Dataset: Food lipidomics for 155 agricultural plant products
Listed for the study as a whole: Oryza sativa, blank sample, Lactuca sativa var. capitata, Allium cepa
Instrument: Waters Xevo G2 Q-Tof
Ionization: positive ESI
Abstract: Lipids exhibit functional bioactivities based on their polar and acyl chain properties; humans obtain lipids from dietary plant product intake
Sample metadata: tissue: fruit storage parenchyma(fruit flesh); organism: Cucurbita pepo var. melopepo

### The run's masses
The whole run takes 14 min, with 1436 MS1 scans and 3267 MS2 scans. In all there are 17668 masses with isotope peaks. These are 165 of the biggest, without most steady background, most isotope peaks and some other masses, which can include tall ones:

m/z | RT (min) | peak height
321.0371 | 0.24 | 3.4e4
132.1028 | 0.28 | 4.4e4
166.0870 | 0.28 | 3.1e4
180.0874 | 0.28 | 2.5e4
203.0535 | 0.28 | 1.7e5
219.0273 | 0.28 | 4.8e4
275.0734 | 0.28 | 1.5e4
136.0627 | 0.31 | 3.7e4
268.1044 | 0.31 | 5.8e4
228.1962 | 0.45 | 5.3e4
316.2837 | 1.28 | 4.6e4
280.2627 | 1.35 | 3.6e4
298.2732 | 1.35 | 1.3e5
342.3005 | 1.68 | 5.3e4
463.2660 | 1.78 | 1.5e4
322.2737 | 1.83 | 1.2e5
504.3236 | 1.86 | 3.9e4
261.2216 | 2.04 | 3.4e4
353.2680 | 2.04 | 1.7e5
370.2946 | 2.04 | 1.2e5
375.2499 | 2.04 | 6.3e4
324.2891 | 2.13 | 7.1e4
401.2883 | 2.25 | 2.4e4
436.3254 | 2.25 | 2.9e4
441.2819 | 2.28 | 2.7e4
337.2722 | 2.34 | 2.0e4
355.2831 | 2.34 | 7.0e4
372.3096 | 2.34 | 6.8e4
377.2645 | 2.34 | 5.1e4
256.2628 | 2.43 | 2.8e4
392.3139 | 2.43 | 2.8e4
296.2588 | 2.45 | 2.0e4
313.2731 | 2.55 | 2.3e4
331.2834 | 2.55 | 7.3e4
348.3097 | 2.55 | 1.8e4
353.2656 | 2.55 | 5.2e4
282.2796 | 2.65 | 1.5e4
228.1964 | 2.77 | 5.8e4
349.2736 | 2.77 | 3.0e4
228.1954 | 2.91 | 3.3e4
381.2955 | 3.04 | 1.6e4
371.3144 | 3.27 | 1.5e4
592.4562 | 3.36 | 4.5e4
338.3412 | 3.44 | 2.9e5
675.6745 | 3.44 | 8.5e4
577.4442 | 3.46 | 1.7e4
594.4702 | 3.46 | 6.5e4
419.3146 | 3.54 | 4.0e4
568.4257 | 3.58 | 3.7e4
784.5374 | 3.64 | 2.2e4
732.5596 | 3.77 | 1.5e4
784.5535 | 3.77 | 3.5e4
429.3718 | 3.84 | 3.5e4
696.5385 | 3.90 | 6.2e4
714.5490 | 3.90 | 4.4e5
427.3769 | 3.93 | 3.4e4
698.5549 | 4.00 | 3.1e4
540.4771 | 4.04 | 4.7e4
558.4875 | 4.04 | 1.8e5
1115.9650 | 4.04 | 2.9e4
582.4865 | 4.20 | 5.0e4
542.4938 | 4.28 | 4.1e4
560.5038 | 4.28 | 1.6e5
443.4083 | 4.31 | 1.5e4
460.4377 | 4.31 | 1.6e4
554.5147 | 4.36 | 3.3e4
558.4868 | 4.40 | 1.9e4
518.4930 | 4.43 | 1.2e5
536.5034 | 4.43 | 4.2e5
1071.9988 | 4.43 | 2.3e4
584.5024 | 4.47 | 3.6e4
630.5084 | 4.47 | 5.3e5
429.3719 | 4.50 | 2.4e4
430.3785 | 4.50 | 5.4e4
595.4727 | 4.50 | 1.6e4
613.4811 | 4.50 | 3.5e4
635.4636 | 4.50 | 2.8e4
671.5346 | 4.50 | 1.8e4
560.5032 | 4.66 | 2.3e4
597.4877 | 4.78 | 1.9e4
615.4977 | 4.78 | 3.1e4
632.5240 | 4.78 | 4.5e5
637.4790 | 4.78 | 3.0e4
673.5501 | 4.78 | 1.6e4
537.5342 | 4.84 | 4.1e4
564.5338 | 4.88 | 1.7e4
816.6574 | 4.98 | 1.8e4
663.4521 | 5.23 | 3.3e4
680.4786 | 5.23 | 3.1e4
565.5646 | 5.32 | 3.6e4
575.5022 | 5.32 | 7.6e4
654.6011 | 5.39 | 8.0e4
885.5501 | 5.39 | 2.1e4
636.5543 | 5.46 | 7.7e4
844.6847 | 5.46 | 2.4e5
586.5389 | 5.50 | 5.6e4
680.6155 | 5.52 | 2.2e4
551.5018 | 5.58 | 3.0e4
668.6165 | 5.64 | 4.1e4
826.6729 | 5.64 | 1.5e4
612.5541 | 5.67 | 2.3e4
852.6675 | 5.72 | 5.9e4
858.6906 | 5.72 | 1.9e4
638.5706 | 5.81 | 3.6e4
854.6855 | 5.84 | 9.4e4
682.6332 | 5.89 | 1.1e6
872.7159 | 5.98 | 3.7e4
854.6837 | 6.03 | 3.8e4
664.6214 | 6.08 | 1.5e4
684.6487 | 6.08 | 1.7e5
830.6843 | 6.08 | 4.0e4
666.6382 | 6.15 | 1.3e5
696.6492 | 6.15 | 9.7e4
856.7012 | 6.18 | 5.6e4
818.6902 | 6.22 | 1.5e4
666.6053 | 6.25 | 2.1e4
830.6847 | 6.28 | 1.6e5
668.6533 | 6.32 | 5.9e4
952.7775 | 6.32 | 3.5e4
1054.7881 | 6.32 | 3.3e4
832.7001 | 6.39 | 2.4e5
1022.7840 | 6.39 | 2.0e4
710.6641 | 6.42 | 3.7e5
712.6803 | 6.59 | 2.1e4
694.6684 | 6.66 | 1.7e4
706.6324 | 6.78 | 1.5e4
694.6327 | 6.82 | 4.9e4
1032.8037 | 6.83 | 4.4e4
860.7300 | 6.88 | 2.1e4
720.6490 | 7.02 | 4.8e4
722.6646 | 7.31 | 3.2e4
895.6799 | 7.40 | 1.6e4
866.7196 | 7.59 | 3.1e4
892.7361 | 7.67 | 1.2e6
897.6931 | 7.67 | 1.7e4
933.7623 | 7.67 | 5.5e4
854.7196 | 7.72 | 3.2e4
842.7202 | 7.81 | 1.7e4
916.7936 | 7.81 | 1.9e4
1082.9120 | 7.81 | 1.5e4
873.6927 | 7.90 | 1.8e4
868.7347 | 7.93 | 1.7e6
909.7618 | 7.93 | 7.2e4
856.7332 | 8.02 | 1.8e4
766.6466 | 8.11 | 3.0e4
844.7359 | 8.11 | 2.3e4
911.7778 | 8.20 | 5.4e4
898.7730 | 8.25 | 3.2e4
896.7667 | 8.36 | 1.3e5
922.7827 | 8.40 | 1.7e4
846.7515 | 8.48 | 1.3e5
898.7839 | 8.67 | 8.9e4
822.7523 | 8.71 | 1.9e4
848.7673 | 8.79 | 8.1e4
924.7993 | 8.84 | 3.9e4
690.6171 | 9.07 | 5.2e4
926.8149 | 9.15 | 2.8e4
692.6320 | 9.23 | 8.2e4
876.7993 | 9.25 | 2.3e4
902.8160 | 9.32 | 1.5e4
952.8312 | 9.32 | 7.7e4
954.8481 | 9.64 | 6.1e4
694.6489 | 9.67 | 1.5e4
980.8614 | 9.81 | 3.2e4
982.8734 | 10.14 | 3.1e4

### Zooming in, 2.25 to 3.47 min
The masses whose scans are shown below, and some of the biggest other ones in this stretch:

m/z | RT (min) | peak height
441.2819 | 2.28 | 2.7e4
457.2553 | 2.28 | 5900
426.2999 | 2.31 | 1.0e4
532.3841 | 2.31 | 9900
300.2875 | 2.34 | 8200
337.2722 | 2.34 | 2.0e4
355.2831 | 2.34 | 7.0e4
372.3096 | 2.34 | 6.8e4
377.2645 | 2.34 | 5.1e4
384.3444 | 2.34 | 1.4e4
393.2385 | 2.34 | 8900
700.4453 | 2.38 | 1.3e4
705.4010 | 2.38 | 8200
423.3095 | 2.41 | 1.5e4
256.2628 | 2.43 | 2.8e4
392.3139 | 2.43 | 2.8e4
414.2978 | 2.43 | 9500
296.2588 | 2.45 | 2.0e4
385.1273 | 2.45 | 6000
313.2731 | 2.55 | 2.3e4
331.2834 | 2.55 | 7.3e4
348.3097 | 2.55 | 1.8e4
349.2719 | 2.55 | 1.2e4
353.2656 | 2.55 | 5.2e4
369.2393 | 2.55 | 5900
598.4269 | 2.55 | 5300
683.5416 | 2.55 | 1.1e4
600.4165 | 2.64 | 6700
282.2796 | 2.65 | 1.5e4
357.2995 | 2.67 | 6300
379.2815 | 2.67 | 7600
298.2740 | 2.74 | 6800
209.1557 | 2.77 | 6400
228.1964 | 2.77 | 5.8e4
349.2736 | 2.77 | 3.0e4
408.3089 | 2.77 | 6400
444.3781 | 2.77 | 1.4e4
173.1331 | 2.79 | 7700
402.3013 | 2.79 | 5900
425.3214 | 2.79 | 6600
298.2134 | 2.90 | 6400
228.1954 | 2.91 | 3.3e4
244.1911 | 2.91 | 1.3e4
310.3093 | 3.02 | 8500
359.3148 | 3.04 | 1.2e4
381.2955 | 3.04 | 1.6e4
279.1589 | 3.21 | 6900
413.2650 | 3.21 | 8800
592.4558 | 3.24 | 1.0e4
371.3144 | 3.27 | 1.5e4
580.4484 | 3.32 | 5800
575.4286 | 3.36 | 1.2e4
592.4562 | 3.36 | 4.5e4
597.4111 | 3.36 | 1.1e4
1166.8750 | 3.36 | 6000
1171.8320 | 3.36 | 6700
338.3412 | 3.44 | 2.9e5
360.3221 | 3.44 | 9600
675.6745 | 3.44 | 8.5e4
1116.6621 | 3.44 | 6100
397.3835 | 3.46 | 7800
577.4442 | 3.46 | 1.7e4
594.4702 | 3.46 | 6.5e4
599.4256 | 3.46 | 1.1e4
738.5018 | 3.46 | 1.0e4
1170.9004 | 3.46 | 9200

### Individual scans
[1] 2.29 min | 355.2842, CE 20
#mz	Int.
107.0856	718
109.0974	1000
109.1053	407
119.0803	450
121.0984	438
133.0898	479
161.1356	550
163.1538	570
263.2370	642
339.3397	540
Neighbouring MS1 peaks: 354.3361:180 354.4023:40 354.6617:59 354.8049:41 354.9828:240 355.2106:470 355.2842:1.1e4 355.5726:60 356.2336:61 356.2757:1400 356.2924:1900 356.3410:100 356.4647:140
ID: Ion formula probably C21H39O4+. Much of the strong signal is not assigned to this ion.

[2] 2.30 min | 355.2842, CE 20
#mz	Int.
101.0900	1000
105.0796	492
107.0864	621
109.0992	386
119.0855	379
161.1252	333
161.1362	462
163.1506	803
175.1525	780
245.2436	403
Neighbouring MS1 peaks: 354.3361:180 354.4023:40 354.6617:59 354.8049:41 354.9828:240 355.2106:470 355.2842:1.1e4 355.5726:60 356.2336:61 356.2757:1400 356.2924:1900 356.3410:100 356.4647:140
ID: Ion formula probably C21H39O4+. Much of the strong signal is not assigned to this ion.

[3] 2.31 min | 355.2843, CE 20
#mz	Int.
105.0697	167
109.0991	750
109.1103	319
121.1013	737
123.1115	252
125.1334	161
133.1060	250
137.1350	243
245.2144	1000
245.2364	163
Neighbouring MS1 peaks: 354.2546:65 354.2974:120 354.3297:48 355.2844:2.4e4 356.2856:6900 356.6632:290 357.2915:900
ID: Ion formula probably C21H39O4+. Much of the strong signal is not assigned to this ion.

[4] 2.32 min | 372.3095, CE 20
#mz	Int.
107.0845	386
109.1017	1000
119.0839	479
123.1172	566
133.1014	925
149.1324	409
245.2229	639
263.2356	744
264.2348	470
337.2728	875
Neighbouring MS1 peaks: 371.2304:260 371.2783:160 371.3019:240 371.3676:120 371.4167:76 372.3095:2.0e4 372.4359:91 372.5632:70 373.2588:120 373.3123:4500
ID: Comes out with scan 1, and the two masses fit one molecule, C21H38O4, as [M+H]+ there and [M+NH4]+ here. That would make the ion C21H42NO4+.
Peak formulas, by exact mass: 337.2728 = C21H37O3+ (H2O + NH3 lost); 263.2356 = C18H31O+; 149.1324 = C11H17+; 133.1014 = C10H13+; 123.1172 = C9H15+; 109.1017 = C8H13+; 107.0845 = C8H11+

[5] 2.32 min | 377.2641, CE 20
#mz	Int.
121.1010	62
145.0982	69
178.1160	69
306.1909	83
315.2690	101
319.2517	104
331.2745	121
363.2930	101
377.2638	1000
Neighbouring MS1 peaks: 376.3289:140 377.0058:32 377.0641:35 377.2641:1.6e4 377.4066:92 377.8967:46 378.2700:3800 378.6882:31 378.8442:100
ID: Appears at about the same time as scan 4, and together they fit one molecule, C21H38O4, as [M+NH4]+ there and [M+Na]+ here. So this ion is probably C21H38NaO4+.

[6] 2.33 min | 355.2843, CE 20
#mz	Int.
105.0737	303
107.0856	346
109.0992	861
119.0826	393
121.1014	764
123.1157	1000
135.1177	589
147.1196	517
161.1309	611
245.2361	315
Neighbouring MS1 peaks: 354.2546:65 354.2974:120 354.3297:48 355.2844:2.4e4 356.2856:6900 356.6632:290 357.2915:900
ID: Appears at about the same time as scan 4, and the two masses fit one molecule, C21H38O4, as [M+NH4]+ there and [M+H]+ here. The ion is then C21H39O4+.

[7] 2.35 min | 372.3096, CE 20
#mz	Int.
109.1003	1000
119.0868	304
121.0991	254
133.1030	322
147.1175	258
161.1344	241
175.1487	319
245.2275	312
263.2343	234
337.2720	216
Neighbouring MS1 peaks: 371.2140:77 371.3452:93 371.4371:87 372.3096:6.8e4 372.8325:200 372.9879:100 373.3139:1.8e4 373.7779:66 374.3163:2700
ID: Comes out with scan 1, and the two masses fit one molecule, C21H38O4, as [M+H]+ there and [M+NH4]+ here. Tentatively the lipid MG 18:2 (C21H38O4, [M+NH4]+).
Peak formulas, by exact mass: 337.2720 = C21H37O3+ (H2O + NH3 lost); 263.2343 = C18H31O+; 245.2275 = C18H29+; 175.1487 = C13H19+; 147.1175 = C11H15+; 119.0868 = C9H11+; 109.1003 = C8H13+

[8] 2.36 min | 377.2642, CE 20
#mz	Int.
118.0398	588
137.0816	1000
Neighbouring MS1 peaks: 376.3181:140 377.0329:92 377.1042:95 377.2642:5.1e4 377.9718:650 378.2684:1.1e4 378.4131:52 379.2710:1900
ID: Comes out with scan 7, and together they fit one molecule, C21H38O4, as [M+NH4]+ there and [M+Na]+ here. That would make the ion C21H38NaO4+.
Peak formulas, by exact mass: 137.0816 = C5H13O4+

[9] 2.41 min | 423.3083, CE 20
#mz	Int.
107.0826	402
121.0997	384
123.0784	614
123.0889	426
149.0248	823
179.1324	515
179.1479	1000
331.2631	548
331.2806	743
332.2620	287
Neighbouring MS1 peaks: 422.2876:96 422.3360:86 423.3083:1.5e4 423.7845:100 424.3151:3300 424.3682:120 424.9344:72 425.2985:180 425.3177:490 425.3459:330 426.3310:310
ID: Ion formula probably C25H43O5+. This spectrum alone may not be enough to confirm it. Much of the strong signal is not assigned to this ion.

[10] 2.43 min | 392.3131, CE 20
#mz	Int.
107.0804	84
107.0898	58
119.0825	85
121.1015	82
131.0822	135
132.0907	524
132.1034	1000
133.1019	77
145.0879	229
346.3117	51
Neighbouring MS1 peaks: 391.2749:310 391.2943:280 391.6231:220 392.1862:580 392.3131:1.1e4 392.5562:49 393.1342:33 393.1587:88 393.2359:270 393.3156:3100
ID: Composition C24H42NO3+; not identified further.
Peak formulas, by exact mass: 346.3117 = C23H40NO+ (CH2O2 lost); 133.1019 = C10H13+; 132.1034 = C6H14NO2+; 121.1015 = C9H13+

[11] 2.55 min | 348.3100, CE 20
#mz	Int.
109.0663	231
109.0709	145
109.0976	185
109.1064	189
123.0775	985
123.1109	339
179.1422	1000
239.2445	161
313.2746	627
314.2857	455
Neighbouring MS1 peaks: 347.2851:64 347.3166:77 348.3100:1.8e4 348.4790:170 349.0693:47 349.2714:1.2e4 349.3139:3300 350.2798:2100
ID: Ion formula probably C19H42NO4+. Another ion of the same compound would help confirm this. Much of the strong signal is not assigned to this ion.

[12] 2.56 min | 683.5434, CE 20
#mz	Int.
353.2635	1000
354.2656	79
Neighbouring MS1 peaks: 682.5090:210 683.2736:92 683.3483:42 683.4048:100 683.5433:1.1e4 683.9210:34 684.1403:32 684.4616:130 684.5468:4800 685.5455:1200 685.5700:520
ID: Comes out with scan 11, and together they fit one molecule, C19H38O4, as [M+NH4]+ there and [2M+Na]+ here. The ion is then C38H76NaO8+.
Peak formulas, by exact mass: 353.2635 = C19H38NaO4+

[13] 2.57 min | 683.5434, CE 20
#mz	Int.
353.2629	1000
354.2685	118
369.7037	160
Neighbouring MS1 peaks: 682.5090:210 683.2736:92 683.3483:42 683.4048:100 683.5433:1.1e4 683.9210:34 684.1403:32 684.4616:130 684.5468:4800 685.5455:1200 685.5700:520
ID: Appears at about the same time as scan 11, and the two masses fit one molecule, C19H38O4, as [M+NH4]+ there and [2M+Na]+ here. That would make the ion C38H76NaO8+.
Peak formulas, by exact mass: 353.2629 = C19H38NaO4+

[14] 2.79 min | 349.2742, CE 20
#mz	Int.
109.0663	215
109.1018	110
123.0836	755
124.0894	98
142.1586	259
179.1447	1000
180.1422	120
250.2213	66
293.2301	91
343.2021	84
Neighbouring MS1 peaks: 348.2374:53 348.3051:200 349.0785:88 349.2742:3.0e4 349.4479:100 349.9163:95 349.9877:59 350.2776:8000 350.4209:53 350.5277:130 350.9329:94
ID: Ion formula probably C22H37O3+.
Peak formulas, by exact mass: 179.1447 = C12H19O+ (C10H18O2 lost); 109.1018 = C8H13+; 109.0663 = C7H9O+
Structure candidates for C22H36O3 [M+H]+, most likely first: 0.10 CCCC=Cc1oc(CCCCCCCCCCC(=O)O)c(C)c1C; 0.10 12,15-Epoxy-13,14-dimethyleicosa-10,12,14-trienoic acid, CCCCCc1oc(C=CCCCCCCCCC(=O)O)c(C)c1C; 0.80 not listed

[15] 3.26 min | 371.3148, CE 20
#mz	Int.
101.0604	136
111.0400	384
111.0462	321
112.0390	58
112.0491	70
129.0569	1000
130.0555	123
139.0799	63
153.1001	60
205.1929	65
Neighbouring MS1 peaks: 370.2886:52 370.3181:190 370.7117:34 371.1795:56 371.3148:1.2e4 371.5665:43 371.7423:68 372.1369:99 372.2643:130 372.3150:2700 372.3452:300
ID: Composition C22H43O4+; not identified further. A better scan would help confirm this. Much of the strong signal is not assigned to this ion.

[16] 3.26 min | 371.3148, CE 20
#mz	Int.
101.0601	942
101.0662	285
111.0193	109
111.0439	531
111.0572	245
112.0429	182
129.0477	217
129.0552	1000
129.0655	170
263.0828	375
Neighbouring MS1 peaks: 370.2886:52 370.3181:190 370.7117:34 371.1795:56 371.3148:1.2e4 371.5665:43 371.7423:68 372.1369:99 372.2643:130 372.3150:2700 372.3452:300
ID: Ion formula probably C22H43O4+. A better scan would help confirm this.
Peak formulas, by exact mass: 129.0552 = C6H9O3+; 111.0439 = C6H7O2+; 101.0601 = C5H9O2+

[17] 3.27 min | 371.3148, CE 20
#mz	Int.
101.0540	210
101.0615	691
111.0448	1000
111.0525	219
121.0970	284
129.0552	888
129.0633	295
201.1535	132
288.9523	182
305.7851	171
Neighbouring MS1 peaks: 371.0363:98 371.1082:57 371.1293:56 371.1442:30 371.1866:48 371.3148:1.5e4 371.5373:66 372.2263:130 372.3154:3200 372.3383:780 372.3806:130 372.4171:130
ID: Ion formula probably C22H43O4+. Much of the strong signal is not assigned to this ion.

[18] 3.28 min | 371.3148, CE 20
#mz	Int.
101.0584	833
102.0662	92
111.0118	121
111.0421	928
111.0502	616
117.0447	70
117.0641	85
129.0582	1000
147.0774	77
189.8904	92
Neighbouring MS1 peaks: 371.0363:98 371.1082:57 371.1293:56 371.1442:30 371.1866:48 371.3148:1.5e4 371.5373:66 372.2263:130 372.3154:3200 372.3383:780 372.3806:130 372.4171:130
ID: Ion formula probably C22H43O4+. A better scan would help confirm this. Much of the strong signal is not assigned to this ion.

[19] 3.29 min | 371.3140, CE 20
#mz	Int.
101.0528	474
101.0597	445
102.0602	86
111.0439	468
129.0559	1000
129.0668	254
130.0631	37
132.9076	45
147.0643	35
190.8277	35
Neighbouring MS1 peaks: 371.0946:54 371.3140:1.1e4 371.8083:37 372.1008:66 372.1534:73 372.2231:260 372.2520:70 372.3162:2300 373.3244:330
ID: [M+H]+ of C22H42O4; best candidate, uncertain: Di(2-ethylhexyl) adipate, CCCCC(CC)COC(=O)CCCCC(=O)OCC(CC)CCCC. Class: Fatty Acyls.
Peak formulas, by exact mass: 129.0559 = C6H9O3+; 111.0439 = C6H7O2+; 101.0597 = C5H9O2+
Structure candidates for C22H42O4 [M+H]+, most likely first: 0.54 Di(2-ethylhexyl) adipate, CCCCC(CC)COC(=O)CCCCC(=O)OCC(CC)CCCC; 0.10 Dioctyl adipate, CCCCCCCCOC(=O)CCCCC(=O)OCCCCCCCC; 0.36 not listed

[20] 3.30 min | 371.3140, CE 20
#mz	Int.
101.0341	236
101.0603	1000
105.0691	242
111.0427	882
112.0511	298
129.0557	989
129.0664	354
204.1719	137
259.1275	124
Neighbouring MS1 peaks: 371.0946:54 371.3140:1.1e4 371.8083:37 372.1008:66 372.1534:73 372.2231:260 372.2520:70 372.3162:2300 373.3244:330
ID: [M+H]+ of C22H42O4; best candidate, uncertain: Di(2-ethylhexyl) adipate, CCCCC(CC)COC(=O)CCCCC(=O)OCC(CC)CCCC. Class: Fatty Acyls.
Peak formulas, by exact mass: 129.0557 = C6H9O3+; 111.0427 = C6H7O2+; 105.0691 = C8H9+; 101.0603 = C5H9O2+
Structure candidates for C22H42O4 [M+H]+, most likely first: 0.54 Di(2-ethylhexyl) adipate, CCCCC(CC)COC(=O)CCCCC(=O)OCC(CC)CCCC; 0.10 Dioctyl adipate, CCCCCCCCOC(=O)CCCCC(=O)OCCCCCCCC; 0.36 not listed

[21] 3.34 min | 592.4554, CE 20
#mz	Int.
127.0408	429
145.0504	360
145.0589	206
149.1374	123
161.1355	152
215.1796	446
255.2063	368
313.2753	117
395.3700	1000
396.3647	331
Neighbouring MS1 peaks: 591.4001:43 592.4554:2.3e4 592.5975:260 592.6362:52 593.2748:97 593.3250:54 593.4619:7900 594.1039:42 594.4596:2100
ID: Ion formula probably C35H62NO6+. Class: Steroids and steroid derivatives.
Peak formulas, by exact mass: 396.3647 = C28H46N+ (C7H16O6 lost); 395.3700 = C29H47+ (C6H15NO6 lost); 313.2753 = C19H37O3+; 215.1796 = C16H23+; 145.0504 = C6H9O4+

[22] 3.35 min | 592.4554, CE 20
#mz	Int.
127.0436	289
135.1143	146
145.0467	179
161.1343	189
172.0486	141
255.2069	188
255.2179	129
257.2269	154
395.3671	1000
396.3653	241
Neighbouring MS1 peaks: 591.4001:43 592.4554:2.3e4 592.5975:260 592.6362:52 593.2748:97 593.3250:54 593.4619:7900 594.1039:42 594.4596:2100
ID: Ion formula probably C35H62NO6+. Class: Steroids and steroid derivatives.
Peak formulas, by exact mass: 396.3653 = C28H46N+ (C7H16O6 lost); 395.3671 = C29H47+ (C6H15NO6 lost); 257.2269 = C19H29+

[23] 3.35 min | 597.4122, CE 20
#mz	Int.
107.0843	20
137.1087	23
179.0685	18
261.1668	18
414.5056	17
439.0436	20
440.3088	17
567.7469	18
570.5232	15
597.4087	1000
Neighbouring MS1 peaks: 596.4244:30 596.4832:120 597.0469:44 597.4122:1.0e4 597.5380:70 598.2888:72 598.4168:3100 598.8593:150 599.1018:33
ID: Appears at about the same time as scan 21, and together they fit one molecule, C35H58O6, as [M+NH4]+ there and [M+Na]+ here. So this ion is probably C35H58NaO6+.

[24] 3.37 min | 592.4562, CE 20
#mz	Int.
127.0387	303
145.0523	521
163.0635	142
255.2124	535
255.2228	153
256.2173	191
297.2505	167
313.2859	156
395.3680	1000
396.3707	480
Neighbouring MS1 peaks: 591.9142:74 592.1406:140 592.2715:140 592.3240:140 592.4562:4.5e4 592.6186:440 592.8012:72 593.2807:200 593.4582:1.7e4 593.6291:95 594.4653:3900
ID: Ion formula probably C35H62NO6+. Class: Steroids and steroid derivatives.
Peak formulas, by exact mass: 395.3680 = C29H47+ (C6H15NO6 lost); 313.2859 = C23H37+; 255.2124 = C19H27+; 127.0387 = C6H7O3+

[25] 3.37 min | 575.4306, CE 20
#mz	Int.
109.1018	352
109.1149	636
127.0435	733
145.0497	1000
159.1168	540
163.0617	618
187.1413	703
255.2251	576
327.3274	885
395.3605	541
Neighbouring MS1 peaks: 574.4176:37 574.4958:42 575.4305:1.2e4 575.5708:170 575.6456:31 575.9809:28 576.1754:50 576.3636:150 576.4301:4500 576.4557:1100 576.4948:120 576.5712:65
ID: Ion formula probably C35H59O6+. Much of the strong signal is not assigned to this ion.

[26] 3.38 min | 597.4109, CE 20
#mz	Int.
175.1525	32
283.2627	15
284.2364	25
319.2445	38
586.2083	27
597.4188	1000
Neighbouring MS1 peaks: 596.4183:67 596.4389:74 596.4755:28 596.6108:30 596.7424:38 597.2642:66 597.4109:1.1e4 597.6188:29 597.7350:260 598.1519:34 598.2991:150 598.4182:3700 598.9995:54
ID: Appears at about the same time as scan 21, and together they fit one molecule, C35H58O6, as [M+NH4]+ there and [M+Na]+ here. [M+Na]+ of C35H58O6; a weak lead is Stigmasterol glucoside, CCC(C=CC(C)C1CCC2C3CC=C4CC(OC5OC(CO)C(O)C(O)C5O)CCC4(C)C3CCC12C)C(C)C or something close to it. Another ion of the same compound would help confirm this.
Peak formulas, by exact mass: 597.4188 = C35H58NaO6+ (precursor); 319.2445 = C24H31+; 283.2627 = C18H35O2+

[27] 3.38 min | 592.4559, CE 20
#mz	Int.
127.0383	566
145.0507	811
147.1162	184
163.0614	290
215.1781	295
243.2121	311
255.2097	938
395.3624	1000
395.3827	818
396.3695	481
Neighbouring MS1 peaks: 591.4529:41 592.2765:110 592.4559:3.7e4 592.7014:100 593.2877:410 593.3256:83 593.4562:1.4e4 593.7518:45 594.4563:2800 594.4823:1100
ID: Elutes with scan 26, and together they fit one molecule, C35H58O6, as [M+Na]+ there and [M+NH4]+ here. That would make the ion C35H62NO6+.
Peak formulas, by exact mass: 255.2097 = C19H27+; 243.2121 = C18H27+; 215.1781 = C16H23+; 163.0614 = C6H11O5+; 147.1162 = C11H15+; 145.0507 = C6H9O4+; 127.0383 = C6H7O3+
Structure candidates for C35H58O6 [M+NH4]+, most likely first: 0.14 Clerosterol glucoside, C=C(C)C(CC)CCC(C)C1CCC2C3CC=C4CC(OC5OC(CO)C(O)C(O)C5O)CCC4(C)C3CCC12C; 0.08 Stigmasterol glucoside, CCC(C=CC(C)C1CCC2C3CC=C4CC(OC5OC(CO)C(O)C(O)C5O)CCC4(C)C3CCC12C)C(C)C; 0.78 not listed

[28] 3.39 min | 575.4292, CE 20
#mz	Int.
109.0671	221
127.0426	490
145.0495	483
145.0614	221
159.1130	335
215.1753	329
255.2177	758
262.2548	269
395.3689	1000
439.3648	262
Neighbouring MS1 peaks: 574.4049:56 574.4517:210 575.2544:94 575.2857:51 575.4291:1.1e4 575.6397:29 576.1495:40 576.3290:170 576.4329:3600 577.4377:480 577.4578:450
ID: Appears at about the same time as scan 26, and the two masses fit one molecule, C35H58O6, as [M+Na]+ there and [M+H]+ here. The ion is then C35H59O6+.

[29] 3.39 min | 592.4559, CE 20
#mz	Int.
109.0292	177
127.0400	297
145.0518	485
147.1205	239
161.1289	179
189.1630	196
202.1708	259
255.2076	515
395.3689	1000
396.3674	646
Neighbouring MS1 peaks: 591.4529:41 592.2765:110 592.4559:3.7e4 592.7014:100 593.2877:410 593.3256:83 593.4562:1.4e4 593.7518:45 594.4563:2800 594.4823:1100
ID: Appears at about the same time as scan 26, and together they fit one molecule, C35H58O6, as [M+Na]+ there and [M+NH4]+ here. That would make the ion C35H62NO6+.
Peak formulas, by exact mass: 395.3689 = C29H47+ (C6H15NO6 lost); 189.1630 = C14H21+; 127.0400 = C6H7O3+; 109.0292 = C6H5O2+

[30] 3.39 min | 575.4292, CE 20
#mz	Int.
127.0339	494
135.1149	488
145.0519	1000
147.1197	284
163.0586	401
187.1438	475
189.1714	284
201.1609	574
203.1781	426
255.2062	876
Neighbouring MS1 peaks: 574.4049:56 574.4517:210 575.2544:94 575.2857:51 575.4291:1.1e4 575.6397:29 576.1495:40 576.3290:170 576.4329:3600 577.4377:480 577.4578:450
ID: Appears at about the same time as scan 26, and together they fit one molecule, C35H58O6, as [M+Na]+ there and [M+H]+ here. That would make the ion C35H59O6+.

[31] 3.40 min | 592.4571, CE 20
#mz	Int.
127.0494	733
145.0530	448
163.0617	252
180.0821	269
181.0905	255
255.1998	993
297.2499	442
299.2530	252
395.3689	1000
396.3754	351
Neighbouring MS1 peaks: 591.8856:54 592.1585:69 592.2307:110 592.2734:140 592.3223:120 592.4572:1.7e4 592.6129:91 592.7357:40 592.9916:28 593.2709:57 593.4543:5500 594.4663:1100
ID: Comes out with scan 26, and the two masses fit one molecule, C35H58O6, as [M+Na]+ there and [M+NH4]+ here. That would make the ion C35H62NO6+.

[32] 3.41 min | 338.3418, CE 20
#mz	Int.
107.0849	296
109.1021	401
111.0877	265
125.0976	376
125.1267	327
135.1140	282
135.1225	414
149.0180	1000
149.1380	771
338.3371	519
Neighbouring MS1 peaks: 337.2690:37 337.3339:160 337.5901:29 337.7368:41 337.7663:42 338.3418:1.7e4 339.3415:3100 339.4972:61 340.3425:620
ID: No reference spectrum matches. Formula: undetermined. Low-mass fragments fit 125.0976 C8H13O+, 109.1021 C8H13+.

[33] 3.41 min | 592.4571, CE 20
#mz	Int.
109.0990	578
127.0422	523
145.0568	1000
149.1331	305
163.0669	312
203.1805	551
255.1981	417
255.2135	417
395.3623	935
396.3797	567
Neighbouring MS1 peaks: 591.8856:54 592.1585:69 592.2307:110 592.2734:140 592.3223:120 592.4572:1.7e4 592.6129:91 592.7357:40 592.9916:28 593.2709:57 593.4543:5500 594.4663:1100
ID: Elutes with scan 26, and together they fit one molecule, C35H58O6, as [M+Na]+ there and [M+NH4]+ here. That would make the ion C35H62NO6+.

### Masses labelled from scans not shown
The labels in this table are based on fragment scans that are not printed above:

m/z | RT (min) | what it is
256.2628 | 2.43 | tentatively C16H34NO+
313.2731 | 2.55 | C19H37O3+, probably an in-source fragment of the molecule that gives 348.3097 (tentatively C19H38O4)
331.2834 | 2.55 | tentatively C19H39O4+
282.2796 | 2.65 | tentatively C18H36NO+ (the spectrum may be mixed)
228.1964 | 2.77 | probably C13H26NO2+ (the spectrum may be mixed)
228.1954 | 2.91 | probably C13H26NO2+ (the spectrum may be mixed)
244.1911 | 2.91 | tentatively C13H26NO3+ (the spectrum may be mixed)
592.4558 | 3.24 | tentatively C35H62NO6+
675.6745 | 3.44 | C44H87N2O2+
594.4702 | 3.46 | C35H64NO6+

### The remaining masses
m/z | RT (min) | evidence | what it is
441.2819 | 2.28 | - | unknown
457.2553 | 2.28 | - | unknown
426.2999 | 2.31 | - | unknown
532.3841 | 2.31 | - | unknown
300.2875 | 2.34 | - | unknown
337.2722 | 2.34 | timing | probably [M+H-H2O]+ of the molecule that gives 372.3096 (tentatively MG 18:2)
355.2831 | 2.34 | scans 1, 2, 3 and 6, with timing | probably [M+H]+ of the molecule that gives 372.3096 (tentatively MG 18:2)
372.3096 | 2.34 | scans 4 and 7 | tentatively MG 18:2, C21H38O4 [M+NH4]+
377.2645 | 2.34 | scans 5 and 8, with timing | probably [M+Na]+ of the molecule that gives 372.3096 (tentatively MG 18:2)
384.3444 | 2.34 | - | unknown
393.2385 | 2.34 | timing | probably [M+K]+ of the molecule that gives 372.3096 (tentatively MG 18:2)
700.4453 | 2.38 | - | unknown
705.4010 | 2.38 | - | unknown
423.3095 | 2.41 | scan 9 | tentatively C25H43O5+ (the spectrum may be mixed)
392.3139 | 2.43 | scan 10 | C24H42NO3+
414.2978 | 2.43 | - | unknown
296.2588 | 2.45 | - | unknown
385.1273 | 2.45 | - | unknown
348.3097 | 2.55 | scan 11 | tentatively C19H42NO4+ (the spectrum may be mixed), which with 353.2656, 369.2393, 683.5416 and 313.2731 fits [M+NH4]+ of C19H38O4
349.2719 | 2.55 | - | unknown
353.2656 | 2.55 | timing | probably [M+Na]+ of the molecule that gives 348.3097 (tentatively C19H38O4)
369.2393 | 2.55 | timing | probably [M+K]+ of the molecule that gives 348.3097 (tentatively C19H38O4)
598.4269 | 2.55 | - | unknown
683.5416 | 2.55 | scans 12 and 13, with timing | probably [2M+Na]+ of the molecule that gives 348.3097 (tentatively C19H38O4)
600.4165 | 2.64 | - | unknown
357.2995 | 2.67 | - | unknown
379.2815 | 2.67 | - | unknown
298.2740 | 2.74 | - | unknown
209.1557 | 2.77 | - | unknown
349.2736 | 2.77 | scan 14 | tentatively C22H37O3+
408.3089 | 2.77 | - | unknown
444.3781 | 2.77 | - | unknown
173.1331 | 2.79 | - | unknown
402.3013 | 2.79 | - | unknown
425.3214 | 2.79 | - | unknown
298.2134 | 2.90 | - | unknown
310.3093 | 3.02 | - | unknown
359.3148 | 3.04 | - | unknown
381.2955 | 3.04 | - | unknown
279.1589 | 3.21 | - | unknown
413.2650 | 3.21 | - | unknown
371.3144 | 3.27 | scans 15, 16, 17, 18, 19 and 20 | tentatively Di(2-ethylhexyl) adipate, C22H42O4 [M+H]+, usually a lab contaminant
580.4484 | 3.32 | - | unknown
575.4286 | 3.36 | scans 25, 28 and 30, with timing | probably [M+H]+ of the molecule that gives 597.4111 (tentatively Stigmasterol glucoside or an isomer)
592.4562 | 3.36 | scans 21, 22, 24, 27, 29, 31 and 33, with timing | probably [M+NH4]+ of the molecule that gives 597.4111 (tentatively Stigmasterol glucoside or an isomer)
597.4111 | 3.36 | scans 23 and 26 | tentatively Stigmasterol glucoside or an isomer, C35H58O6 [M+Na]+
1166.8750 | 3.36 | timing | probably [2M+NH4]+ of the molecule that gives 597.4111 (tentatively Stigmasterol glucoside or an isomer)
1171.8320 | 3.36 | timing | probably [2M+Na]+ of the molecule that gives 597.4111 (tentatively Stigmasterol glucoside or an isomer)
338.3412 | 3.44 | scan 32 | unknown
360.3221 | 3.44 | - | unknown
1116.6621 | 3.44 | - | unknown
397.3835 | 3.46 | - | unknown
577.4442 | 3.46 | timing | probably [M+H]+ of the molecule that gives 594.4702 (C35H60O6)
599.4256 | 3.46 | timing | probably [M+Na]+ of the molecule that gives 594.4702 (C35H60O6)
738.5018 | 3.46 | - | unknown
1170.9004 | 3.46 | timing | probably [2M+NH4]+ of the molecule that gives 594.4702 (C35H60O6)

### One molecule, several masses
- At 2.34 min, 5 masses probably come from one molecule, tentatively MG 18:2 (C21H38O4): 372.3096 [M+NH4]+, 355.2831 [M+H]+, 377.2645 [M+Na]+, 393.2385 [M+K]+ and 337.2722 [M+H-H2O]+.
- At 2.55 min, 5 masses probably come from one molecule, C19H38O4: 348.3097 [M+NH4]+, 353.2656 [M+Na]+, 369.2393 [M+K]+, 683.5416 [2M+Na]+ and 313.2731 fragment.
- At 3.36 min, 5 masses probably come from one molecule, tentatively Stigmasterol glucoside or an isomer (C35H58O6): 597.4111 [M+Na]+, 575.4286 [M+H]+, 592.4562 [M+NH4]+, 1171.8320 [2M+Na]+ and 1166.8750 [2M+NH4]+.
- At 3.46 min, 4 masses probably come from one molecule, C35H60O6: 594.4702 [M+NH4]+, 577.4442 [M+H]+, 599.4256 [M+Na]+ and 1170.9004 [2M+NH4]+.